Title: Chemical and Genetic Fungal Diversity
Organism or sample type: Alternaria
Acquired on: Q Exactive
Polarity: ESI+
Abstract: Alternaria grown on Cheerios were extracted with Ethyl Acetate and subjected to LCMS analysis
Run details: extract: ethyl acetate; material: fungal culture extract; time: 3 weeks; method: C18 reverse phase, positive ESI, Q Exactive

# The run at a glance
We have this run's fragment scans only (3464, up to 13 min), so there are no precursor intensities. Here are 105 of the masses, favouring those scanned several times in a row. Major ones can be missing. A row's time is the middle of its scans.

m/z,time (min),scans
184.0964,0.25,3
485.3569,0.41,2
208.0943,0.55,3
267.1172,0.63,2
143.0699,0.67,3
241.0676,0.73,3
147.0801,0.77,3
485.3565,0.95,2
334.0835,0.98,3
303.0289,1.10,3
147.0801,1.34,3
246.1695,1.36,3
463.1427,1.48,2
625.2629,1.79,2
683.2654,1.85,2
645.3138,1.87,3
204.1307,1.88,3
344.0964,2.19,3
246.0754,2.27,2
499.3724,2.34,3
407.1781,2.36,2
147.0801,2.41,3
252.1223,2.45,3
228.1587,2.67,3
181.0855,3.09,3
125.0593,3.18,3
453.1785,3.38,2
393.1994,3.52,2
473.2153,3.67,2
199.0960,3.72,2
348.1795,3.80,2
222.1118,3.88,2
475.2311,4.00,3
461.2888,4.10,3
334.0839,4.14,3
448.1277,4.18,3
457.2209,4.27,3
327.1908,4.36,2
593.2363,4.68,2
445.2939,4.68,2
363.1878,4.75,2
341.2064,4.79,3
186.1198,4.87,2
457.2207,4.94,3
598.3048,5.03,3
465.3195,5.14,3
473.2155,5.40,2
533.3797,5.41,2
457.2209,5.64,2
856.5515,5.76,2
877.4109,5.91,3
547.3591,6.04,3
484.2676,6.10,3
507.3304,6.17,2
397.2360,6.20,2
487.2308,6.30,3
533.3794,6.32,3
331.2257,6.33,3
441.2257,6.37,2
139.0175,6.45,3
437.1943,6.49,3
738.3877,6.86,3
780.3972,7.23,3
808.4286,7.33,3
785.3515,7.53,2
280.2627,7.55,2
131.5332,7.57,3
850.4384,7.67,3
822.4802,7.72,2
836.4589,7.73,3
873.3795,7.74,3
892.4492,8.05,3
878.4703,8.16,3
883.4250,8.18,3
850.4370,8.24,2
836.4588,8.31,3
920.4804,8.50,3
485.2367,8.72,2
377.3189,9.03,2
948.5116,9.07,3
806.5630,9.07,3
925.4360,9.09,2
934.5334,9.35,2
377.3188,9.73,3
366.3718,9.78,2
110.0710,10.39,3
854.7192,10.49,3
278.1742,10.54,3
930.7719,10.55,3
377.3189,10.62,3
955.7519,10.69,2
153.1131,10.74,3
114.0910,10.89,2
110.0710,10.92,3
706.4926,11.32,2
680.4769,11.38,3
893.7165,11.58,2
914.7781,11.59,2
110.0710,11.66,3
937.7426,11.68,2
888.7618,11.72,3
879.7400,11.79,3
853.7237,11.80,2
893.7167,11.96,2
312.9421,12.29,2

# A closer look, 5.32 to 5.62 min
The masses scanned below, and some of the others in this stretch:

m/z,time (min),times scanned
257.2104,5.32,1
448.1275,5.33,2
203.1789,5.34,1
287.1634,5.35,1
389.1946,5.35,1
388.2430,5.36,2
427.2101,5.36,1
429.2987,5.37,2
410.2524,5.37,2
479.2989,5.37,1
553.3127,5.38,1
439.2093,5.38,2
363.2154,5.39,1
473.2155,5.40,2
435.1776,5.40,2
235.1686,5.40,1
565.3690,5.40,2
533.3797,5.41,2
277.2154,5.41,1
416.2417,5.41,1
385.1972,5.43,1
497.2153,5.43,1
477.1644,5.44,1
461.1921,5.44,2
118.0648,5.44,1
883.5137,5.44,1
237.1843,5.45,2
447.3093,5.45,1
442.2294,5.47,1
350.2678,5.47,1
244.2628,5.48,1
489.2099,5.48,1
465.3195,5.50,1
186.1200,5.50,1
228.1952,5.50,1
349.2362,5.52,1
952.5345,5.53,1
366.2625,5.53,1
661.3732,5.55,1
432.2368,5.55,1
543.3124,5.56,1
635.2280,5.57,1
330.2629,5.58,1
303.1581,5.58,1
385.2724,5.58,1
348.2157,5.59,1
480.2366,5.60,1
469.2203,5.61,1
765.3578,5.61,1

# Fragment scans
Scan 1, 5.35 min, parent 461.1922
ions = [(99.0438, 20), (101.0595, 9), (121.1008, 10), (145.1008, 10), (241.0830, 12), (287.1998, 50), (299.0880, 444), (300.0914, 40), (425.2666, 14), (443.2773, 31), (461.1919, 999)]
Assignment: Ion C26H30NaO6+, likely [M+Na]+ of C26H30O6; structure open. This ion alone may not settle the call. Confidence 0.82.
Annotated peaks:
  99.0438 C5H7O2+
  287.1998 C19H27O2+
  299.0880 C15H16NaO5+
  461.1919 precursor

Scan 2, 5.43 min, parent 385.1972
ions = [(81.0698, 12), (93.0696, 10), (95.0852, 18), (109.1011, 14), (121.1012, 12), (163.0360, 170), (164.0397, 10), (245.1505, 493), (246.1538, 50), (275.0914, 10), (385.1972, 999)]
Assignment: Ion C21H30NaO5+, likely [M+Na]+ of C21H30O5; structure open. Confidence 0.71.
Possible structures for C21H30O5 [M+Na]+ (probability):
  Talarolutin A, CC1CC(=O)C2=C(O1)OC1(C)CCC3C(C)(C)C(O)CC(=O)C3(C)C1C2 6%
  CC1CC(=O)C2=C(O1)OC1(C)CCC3(O)C(C)(C)CCC(=O)C3(C)C1C2 4%
  other 90%
Annotated peaks:
  163.0360 C7H8NaO3+
  245.1505 C14H22NaO2+
  385.1972 precursor

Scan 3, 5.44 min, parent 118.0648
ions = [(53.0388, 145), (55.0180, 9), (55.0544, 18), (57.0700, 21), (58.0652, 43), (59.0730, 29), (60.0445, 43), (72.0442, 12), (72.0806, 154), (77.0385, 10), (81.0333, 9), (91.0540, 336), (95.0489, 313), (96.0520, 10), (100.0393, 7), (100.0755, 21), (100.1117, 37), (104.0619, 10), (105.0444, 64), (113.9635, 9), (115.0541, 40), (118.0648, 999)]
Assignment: Composition C8H8N+; not identified further. A better scan would help confirm this.

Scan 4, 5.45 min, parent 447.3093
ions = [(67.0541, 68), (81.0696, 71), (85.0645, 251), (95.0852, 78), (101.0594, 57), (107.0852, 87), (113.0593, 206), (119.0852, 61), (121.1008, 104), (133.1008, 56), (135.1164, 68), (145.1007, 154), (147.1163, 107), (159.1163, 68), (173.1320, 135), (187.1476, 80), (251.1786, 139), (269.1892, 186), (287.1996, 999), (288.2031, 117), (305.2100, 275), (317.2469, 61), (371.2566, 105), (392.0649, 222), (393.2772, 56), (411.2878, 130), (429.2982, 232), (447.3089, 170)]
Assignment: Composition C27H43O5+; not identified further. Confidence 1.00.
Annotated peaks:
  67.0541 C5H7+
  81.0696 C6H9+
  85.0645 C5H9O+
  95.0852 C7H11+
  101.0594 C5H9O2+
  107.0852 C8H11+
  113.0593 C6H9O2+
  119.0852 C9H11+
  121.1008 C9H13+
  133.1008 C10H13+
  135.1164 C10H15+
  145.1007 C11H13+
  147.1163 C11H15+
  159.1163 C12H15+
  173.1320 C13H17+
  187.1476 C14H19+
  269.1892 C19H25O+
  287.1996 C19H27O2+
  305.2100 C19H29O3+
  317.2469 C21H33O2+
  371.2566 C24H35O3+
  393.2772 C27H37O2+
  411.2878 C27H39O3+
  429.2982 C27H41O4+
  447.3089 precursor

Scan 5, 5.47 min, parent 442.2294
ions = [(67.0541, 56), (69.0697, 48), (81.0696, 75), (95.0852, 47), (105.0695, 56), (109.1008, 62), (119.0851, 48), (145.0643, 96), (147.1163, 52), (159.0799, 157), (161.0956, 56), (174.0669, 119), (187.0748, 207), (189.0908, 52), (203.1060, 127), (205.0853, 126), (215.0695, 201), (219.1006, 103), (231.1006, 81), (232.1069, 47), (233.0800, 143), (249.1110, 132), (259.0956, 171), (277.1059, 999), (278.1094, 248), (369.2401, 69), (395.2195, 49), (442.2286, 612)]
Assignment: By mass alone: 147.1163 C11H15+, 109.1008 C8H13+, 105.0695 C8H9+, 81.0696 C6H9+, 67.0541 C5H7+.

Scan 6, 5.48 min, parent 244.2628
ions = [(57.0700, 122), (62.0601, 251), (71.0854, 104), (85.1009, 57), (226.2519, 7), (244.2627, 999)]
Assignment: Ion C15H34NO+, likely [M+H]+ of C15H33NO; structure open. Confidence 0.99.
Possible structures for C15H33NO [M+H]+ (probability):
  2-(tridecan-2-ylamino)ethanol, CCCCCCCCCCCC(C)NCCO 16%
  other 84%
Annotated peaks:
  57.0700 C4H9+
  62.0601 C2H8NO+
  71.0854 C5H11+
  85.1009 C6H13+
  244.2627 precursor

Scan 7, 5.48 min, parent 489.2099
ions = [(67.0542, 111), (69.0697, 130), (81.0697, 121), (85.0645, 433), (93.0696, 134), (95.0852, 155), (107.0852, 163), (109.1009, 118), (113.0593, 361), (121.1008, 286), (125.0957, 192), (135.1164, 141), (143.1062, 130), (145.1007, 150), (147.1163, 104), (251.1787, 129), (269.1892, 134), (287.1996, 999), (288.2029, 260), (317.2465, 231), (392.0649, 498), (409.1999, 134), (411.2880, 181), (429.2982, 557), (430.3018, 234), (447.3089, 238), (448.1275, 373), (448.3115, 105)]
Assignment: By mass alone: 147.1163 C11H15+, 145.1007 C11H13+, 143.1062 C8H15O2+, 135.1164 C10H15+, 125.0957 C8H13O+, 121.1008 C9H13+, 113.0593 C6H9O2+, 109.1009 C8H13+, 107.0852 C8H11+, 95.0852 C7H11+, 93.0696 C7H9+, 85.0645 C5H9O+, 81.0697 C6H9+, 69.0697 C5H9+, 67.0542 C5H7+.

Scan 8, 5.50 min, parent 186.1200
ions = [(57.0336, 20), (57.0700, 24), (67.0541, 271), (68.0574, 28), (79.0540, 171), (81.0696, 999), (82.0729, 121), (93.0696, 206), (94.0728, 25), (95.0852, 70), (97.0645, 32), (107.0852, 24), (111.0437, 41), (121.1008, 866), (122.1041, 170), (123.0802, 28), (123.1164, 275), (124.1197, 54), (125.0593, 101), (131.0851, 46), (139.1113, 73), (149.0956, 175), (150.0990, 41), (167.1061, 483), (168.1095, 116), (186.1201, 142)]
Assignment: Ion C10H17O3+, likely [M+H]+ of C10H16O3; structure open. The selected precursor is its M+1 isotope peak. Confidence 0.88.

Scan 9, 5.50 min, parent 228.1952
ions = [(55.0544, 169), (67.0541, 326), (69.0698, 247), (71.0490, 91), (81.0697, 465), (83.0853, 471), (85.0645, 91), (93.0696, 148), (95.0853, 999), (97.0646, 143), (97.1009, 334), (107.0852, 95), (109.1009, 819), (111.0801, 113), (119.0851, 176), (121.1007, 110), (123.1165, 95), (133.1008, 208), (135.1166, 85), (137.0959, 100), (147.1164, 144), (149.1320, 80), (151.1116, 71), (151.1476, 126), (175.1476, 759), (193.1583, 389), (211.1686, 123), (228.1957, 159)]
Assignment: Composition C13H26NO2+; not identified further. Confidence 1.00. Class: Fatty Acyls.
Annotated peaks:
  55.0544 C4H7+
  67.0541 C5H7+
  69.0698 C5H9+
  71.0490 C4H7O+
  81.0697 C6H9+
  83.0853 C6H11+
  85.0645 C5H9O+
  93.0696 C7H9+
  95.0853 C7H11+
  97.0646 C6H9O+
  97.1009 C7H13+
  107.0852 C8H11+
  109.1009 C8H13+
  111.0801 C7H11O+
  119.0851 C9H11+
  121.1007 C9H13+
  123.1165 C9H15+
  133.1008 C10H13+
  135.1166 C10H15+
  147.1164 C11H15+
  149.1320 C11H17+
  151.1116 C10H15O+
  151.1476 C11H19+
  175.1476 C13H19+
  193.1583 C13H21O+
  211.1686 C13H23O2+
  228.1957 precursor

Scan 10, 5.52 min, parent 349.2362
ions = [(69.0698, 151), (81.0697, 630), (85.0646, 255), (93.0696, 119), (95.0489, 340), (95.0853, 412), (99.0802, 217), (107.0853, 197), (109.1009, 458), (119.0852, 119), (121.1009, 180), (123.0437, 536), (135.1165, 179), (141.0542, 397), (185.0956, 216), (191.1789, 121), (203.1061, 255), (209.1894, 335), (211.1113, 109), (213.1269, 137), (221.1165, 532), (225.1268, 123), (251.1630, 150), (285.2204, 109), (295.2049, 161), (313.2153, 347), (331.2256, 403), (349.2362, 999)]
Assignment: Composition C21H33O4+; not identified further. Confidence 1.00. Class: Prenol lipids.
Annotated peaks:
  69.0698 C5H9+
  81.0697 C6H9+
  85.0646 C5H9O+
  93.0696 C7H9+
  95.0489 C6H7O+
  95.0853 C7H11+
  99.0802 C6H11O+
  107.0853 C8H11+
  109.1009 C8H13+
  119.0852 C9H11+
  121.1009 C9H13+
  123.0437 C7H7O2+
  135.1165 C10H15+
  141.0542 C7H9O3+
  185.0956 C13H13O+
  191.1789 C14H23+
  203.1061 C13H15O2+
  209.1894 C14H25O+
  221.1165 C13H17O3+
  251.1630 C15H23O3+
  285.2204 C20H29O+
  295.2049 C21H27O+
  313.2153 C21H29O2+
  331.2256 C21H31O3+
  349.2362 precursor

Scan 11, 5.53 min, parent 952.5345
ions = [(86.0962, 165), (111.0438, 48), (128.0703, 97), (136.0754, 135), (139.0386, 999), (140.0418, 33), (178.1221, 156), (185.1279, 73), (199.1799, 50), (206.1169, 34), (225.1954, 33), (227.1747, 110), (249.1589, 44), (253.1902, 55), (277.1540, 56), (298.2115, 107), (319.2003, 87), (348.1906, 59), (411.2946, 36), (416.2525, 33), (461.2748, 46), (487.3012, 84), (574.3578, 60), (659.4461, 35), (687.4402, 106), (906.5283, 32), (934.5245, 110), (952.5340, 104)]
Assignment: Precursor loses H2O to 934.5245. By mass alone: 139.0386 C7H7O3+, 136.0754 C8H10NO+, 128.0703 C6H10NO2+, 86.0962 C5H12N+.

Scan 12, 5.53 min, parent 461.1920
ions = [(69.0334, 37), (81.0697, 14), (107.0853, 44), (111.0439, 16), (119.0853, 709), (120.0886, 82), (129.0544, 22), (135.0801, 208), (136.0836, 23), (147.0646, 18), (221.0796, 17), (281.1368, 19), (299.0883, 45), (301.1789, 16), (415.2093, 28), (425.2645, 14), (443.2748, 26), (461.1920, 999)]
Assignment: Ion C26H30NaO6+, likely [M+Na]+ of C26H30O6; structure open. This ion alone may not settle the call. Confidence 0.83.
Annotated peaks:
  69.0334 C4H5O+
  107.0853 C8H11+
  119.0853 C9H11+
  135.0801 C9H11O+
  299.0883 C15H16NaO5+
  461.1920 precursor

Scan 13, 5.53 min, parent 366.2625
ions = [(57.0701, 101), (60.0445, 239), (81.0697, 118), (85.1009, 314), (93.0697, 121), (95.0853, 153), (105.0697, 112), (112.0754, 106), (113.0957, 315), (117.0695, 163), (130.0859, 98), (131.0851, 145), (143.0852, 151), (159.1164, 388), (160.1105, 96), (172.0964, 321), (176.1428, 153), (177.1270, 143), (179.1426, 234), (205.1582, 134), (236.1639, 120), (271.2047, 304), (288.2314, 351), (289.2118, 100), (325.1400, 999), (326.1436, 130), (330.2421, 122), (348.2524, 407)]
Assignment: Best ion formula, uncertain: C21H36NO4+. Confidence 0.87.
Annotated peaks:
  57.0701 C4H9+
  81.0697 C6H9+
  85.1009 C6H13+
  93.0697 C7H9+
  95.0853 C7H11+
  105.0697 C8H9+
  113.0957 C7H13O+
  117.0695 C9H9+
  131.0851 C10H11+
  143.0852 C11H11+
  159.1164 C12H15+
  172.0964 C8H14NO3+
  176.1428 C12H18N+
  177.1270 C12H17O+
  179.1426 C12H19O+
  205.1582 C14H21O+
  236.1639 C14H22NO2+
  271.2047 C19H27O+
  288.2314 C19H30NO+
  330.2421 C21H32NO2+
  348.2524 C21H34NO3+

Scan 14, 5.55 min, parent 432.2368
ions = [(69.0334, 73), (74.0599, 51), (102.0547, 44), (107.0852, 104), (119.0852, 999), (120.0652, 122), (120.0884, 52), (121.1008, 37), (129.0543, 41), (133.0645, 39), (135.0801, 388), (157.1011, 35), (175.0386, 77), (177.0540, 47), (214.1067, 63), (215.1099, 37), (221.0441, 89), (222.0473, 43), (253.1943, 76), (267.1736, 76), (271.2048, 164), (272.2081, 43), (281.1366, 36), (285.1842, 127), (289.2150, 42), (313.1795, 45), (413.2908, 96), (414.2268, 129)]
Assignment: Composition C24H34NO6+; not identified further. Confidence 0.99.
Possible structures (probability):
  Eplerenone, COC(=O)C1C=C2CC(=O)CCC2(C)C23OC2CC2(C)C(CCC24CCC(=O)O4)C13 as [M+NH4]+ 18%
  CC(C=CC1=C(C)CCCC1(C)C(=O)O)=CC=CC(C)=CC(=O)NC(C(=O)O)C(C)O as [M+H]+ (in silico) 5%
  other 77%
Annotated peaks:
  69.0334 C4H5O+
  74.0599 C3H8NO+
  102.0547 C4H8NO2+
  107.0852 C8H11+
  119.0852 C9H11+
  120.0652 C4H10NO3+
  129.0543 C6H9O3+
  135.0801 C9H11O+
  175.0386 C10H7O3+
  177.0540 C10H9O3+
  214.1067 C10H16NO4+
  221.0441 C11H9O5+
  253.1943 C19H25+
  267.1736 C19H23O+
  271.2048 C19H27O+
  285.1842 C19H25O2+
  289.2150 C19H29O2+
  313.1795 C20H25O3+
  414.2268 C24H32NO5+

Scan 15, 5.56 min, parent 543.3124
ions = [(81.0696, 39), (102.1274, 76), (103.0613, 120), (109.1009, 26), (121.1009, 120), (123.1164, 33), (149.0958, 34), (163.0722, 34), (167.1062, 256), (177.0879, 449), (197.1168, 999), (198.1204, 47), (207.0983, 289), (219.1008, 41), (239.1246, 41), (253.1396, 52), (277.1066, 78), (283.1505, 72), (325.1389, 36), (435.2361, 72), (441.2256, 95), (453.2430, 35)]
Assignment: By mass alone: 121.1009 C9H13+, 102.1274 C6H16N+.

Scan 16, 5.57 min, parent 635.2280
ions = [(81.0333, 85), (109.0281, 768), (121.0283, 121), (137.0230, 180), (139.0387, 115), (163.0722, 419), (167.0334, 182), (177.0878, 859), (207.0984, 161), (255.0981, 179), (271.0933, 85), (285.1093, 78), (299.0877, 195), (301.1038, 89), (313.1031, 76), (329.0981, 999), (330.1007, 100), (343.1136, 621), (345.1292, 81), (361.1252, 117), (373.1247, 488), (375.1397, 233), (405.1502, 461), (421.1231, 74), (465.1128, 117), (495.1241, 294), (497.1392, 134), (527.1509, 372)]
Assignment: By mass alone: 139.0387 C7H7O3+, 109.0281 C6H5O2+, 81.0333 C5H5O+.

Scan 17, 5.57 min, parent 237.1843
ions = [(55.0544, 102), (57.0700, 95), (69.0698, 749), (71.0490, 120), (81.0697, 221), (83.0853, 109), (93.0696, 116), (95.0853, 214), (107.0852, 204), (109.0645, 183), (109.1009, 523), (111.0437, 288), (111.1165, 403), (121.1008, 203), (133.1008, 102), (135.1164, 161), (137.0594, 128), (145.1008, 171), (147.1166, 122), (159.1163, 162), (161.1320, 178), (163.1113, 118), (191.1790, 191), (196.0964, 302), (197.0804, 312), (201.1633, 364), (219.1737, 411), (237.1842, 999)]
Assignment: Ion C15H25O2+, likely [M+H]+ of C15H24O2; structure open. Confidence 0.82.
Possible structures for C15H24O2 [M+H]+ (probability):
  1-Hydroxybisabola-2,10-dien-4-one, CC(C)=CCCC(C)C1CC(=O)C(C)=CC1O 4%
  CC(C)=CCCC(C)C1CCC(C=O)=CC1O 4%
  CC(C)=CCCC(C)C1CCC2(C)OC2C1=O 4%
  CC(C)=CCCC(C)C12C=CC(C)(CC1)OO2 3%
  other 85%
Annotated peaks:
  55.0544 C4H7+
  57.0700 C4H9+
  69.0698 C5H9+
  71.0490 C4H7O+
  81.0697 C6H9+
  83.0853 C6H11+
  93.0696 C7H9+
  95.0853 C7H11+
  107.0852 C8H11+
  109.0645 C7H9O+
  109.1009 C8H13+
  111.0437 C6H7O2+
  111.1165 C8H15+
  121.1008 C9H13+
  133.1008 C10H13+
  135.1164 C10H15+
  137.0594 C8H9O2+
  147.1166 C11H15+
  159.1163 C12H15+
  161.1320 C12H17+
  163.1113 C11H15O+
  191.1790 C14H23+
  201.1633 C15H21+
  219.1737 C15H23O+
  237.1842 precursor

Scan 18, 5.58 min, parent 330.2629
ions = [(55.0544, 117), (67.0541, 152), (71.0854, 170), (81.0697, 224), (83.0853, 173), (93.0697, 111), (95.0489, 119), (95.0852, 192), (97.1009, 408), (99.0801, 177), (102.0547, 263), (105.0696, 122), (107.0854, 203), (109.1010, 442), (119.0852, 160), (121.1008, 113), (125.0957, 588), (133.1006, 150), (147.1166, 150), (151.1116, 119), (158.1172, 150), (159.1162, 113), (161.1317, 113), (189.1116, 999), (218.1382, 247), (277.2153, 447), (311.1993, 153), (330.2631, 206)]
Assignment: Composition C18H36NO4+; not identified further. Confidence 0.97.
Annotated peaks:
  55.0544 C4H7+
  67.0541 C5H7+
  71.0854 C5H11+
  81.0697 C6H9+
  83.0853 C6H11+
  93.0697 C7H9+
  95.0489 C6H7O+
  95.0852 C7H11+
  97.1009 C7H13+
  99.0801 C6H11O+
  105.0696 C8H9+
  107.0854 C8H11+
  109.1010 C8H13+
  119.0852 C9H11+
  121.1008 C9H13+
  125.0957 C8H13O+
  133.1006 C10H13+
  147.1166 C11H15+
  151.1116 C10H15O+
  158.1172 C8H16NO2+
  159.1162 C12H15+
  161.1317 C12H17+
  189.1116 C9H17O4+
  218.1382 C10H20NO4+
  277.2153 C18H29O2+
  330.2631 precursor

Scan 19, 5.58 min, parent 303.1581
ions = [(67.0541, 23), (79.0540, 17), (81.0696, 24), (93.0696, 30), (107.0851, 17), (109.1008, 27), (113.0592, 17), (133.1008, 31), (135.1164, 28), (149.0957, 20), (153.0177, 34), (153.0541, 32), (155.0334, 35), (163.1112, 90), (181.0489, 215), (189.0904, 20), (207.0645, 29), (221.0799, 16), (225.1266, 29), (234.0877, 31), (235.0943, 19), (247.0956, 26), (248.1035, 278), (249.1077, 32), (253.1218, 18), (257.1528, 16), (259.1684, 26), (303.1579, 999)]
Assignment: Composition C18H23O4+; not identified further. Confidence 0.98.
Annotated peaks:
  67.0541 C5H7+
  79.0540 C6H7+
  81.0696 C6H9+
  93.0696 C7H9+
  107.0851 C8H11+
  109.1008 C8H13+
  113.0592 C6H9O2+
  133.1008 C10H13+
  135.1164 C10H15+
  149.0957 C10H13O+
  153.0177 C7H5O4+
  153.0541 C8H9O3+
  155.0334 C7H7O4+
  163.1112 C11H15O+
  181.0489 C9H9O4+
  189.0904 C12H13O2+
  207.0645 C11H11O4+
  221.0799 C12H13O4+
  225.1266 C16H17O+
  234.0877 C13H14O4+•
  247.0956 C14H15O4+
  248.1035 C14H16O4+•
  253.1218 C17H17O2+
  257.1528 C17H21O2+
  259.1684 C17H23O2+
  303.1579 precursor

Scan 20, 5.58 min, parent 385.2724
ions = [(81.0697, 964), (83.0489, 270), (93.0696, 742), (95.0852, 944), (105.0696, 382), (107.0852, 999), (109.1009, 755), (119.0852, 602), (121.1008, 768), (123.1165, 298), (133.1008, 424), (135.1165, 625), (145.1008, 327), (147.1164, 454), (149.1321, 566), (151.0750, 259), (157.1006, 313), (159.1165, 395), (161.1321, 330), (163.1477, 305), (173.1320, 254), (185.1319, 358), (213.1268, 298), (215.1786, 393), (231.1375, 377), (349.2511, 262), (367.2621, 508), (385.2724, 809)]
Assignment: Composition C25H37O3+; not identified further. Confidence 1.00.
Annotated peaks:
  81.0697 C6H9+
  83.0489 C5H7O+
  93.0696 C7H9+
  95.0852 C7H11+
  105.0696 C8H9+
  107.0852 C8H11+
  109.1009 C8H13+
  119.0852 C9H11+
  121.1008 C9H13+
  123.1165 C9H15+
  133.1008 C10H13+
  135.1165 C10H15+
  145.1008 C11H13+
  147.1164 C11H15+
  149.1321 C11H17+
  151.0750 C9H11O2+
  157.1006 C12H13+
  159.1165 C12H15+
  161.1321 C12H17+
  163.1477 C12H19+
  173.1320 C13H17+
  185.1319 C14H17+
  213.1268 C15H17O+
  215.1786 C16H23+
  231.1375 C15H19O2+
  349.2511 C25H33O+
  367.2621 C25H35O2+
  385.2724 precursor

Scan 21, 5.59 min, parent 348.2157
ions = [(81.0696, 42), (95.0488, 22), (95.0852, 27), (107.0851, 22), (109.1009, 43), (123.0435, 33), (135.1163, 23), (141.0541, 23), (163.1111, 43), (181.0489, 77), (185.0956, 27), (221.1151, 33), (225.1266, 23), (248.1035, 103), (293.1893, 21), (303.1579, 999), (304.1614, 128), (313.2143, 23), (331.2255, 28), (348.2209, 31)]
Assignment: Best ion formula, uncertain: C20H30NO4+. Confidence 0.59.
Annotated peaks:
  81.0696 C6H9+
  109.1009 C8H13+
  163.1111 C11H15O+
  181.0489 C9H9O4+
  248.1035 C14H16O4+•
  303.1579 C18H23O4+

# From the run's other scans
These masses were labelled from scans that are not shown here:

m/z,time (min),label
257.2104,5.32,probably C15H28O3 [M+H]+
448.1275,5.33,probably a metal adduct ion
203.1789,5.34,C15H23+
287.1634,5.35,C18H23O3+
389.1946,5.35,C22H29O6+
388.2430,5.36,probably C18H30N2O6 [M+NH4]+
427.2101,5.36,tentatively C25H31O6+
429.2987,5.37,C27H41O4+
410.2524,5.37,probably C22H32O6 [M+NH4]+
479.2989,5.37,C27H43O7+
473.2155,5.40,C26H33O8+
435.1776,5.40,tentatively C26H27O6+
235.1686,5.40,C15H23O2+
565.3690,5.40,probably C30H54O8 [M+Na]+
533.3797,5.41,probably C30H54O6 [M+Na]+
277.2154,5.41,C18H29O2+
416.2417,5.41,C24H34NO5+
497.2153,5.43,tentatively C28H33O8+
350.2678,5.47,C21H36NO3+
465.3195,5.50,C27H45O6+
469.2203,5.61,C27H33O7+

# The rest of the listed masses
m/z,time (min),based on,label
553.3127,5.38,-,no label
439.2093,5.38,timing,probably [M+H]+ of the molecule that gives 461.1921 (C26H30O6)
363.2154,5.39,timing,probably [M+H]+ of the molecule that gives 385.1972 (C21H30O5)
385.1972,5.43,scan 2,probably C21H30O5 [M+Na]+
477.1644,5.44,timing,probably [M+K]+ of the molecule that gives 461.1921 (C26H30O6)
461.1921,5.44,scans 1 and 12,probably C26H30O6 [M+Na]+
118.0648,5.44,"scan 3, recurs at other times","probably C8H8N+ (perhaps background, or a peak's tail)"
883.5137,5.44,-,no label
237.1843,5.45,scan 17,probably C15H24O2 [M+H]+
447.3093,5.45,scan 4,C27H43O5+
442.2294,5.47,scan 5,no label
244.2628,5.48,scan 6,probably C15H33NO [M+H]+
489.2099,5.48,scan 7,no label
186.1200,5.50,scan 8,perhaps an isotope peak of C10H17O3+
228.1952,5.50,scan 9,C13H26NO2+
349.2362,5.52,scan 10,C21H33O4+
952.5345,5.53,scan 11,no label
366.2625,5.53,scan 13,tentatively C21H36NO4+
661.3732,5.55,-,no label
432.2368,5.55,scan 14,C24H34NO6+
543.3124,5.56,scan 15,no label
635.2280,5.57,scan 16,no label
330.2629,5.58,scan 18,C18H36NO4+
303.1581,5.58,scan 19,C18H23O4+
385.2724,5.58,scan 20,C25H37O3+
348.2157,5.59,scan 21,tentatively C20H30NO4+
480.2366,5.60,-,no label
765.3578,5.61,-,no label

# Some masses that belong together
- At 5.43 min, 2 masses probably come from one molecule, C21H30O5: 385.1972 [M+Na]+ and 363.2154 [M+H]+.
- At 5.44 min, 3 masses probably come from one molecule, C26H30O6: 461.1921 [M+Na]+, 439.2093 [M+H]+ and 477.1644 [M+K]+.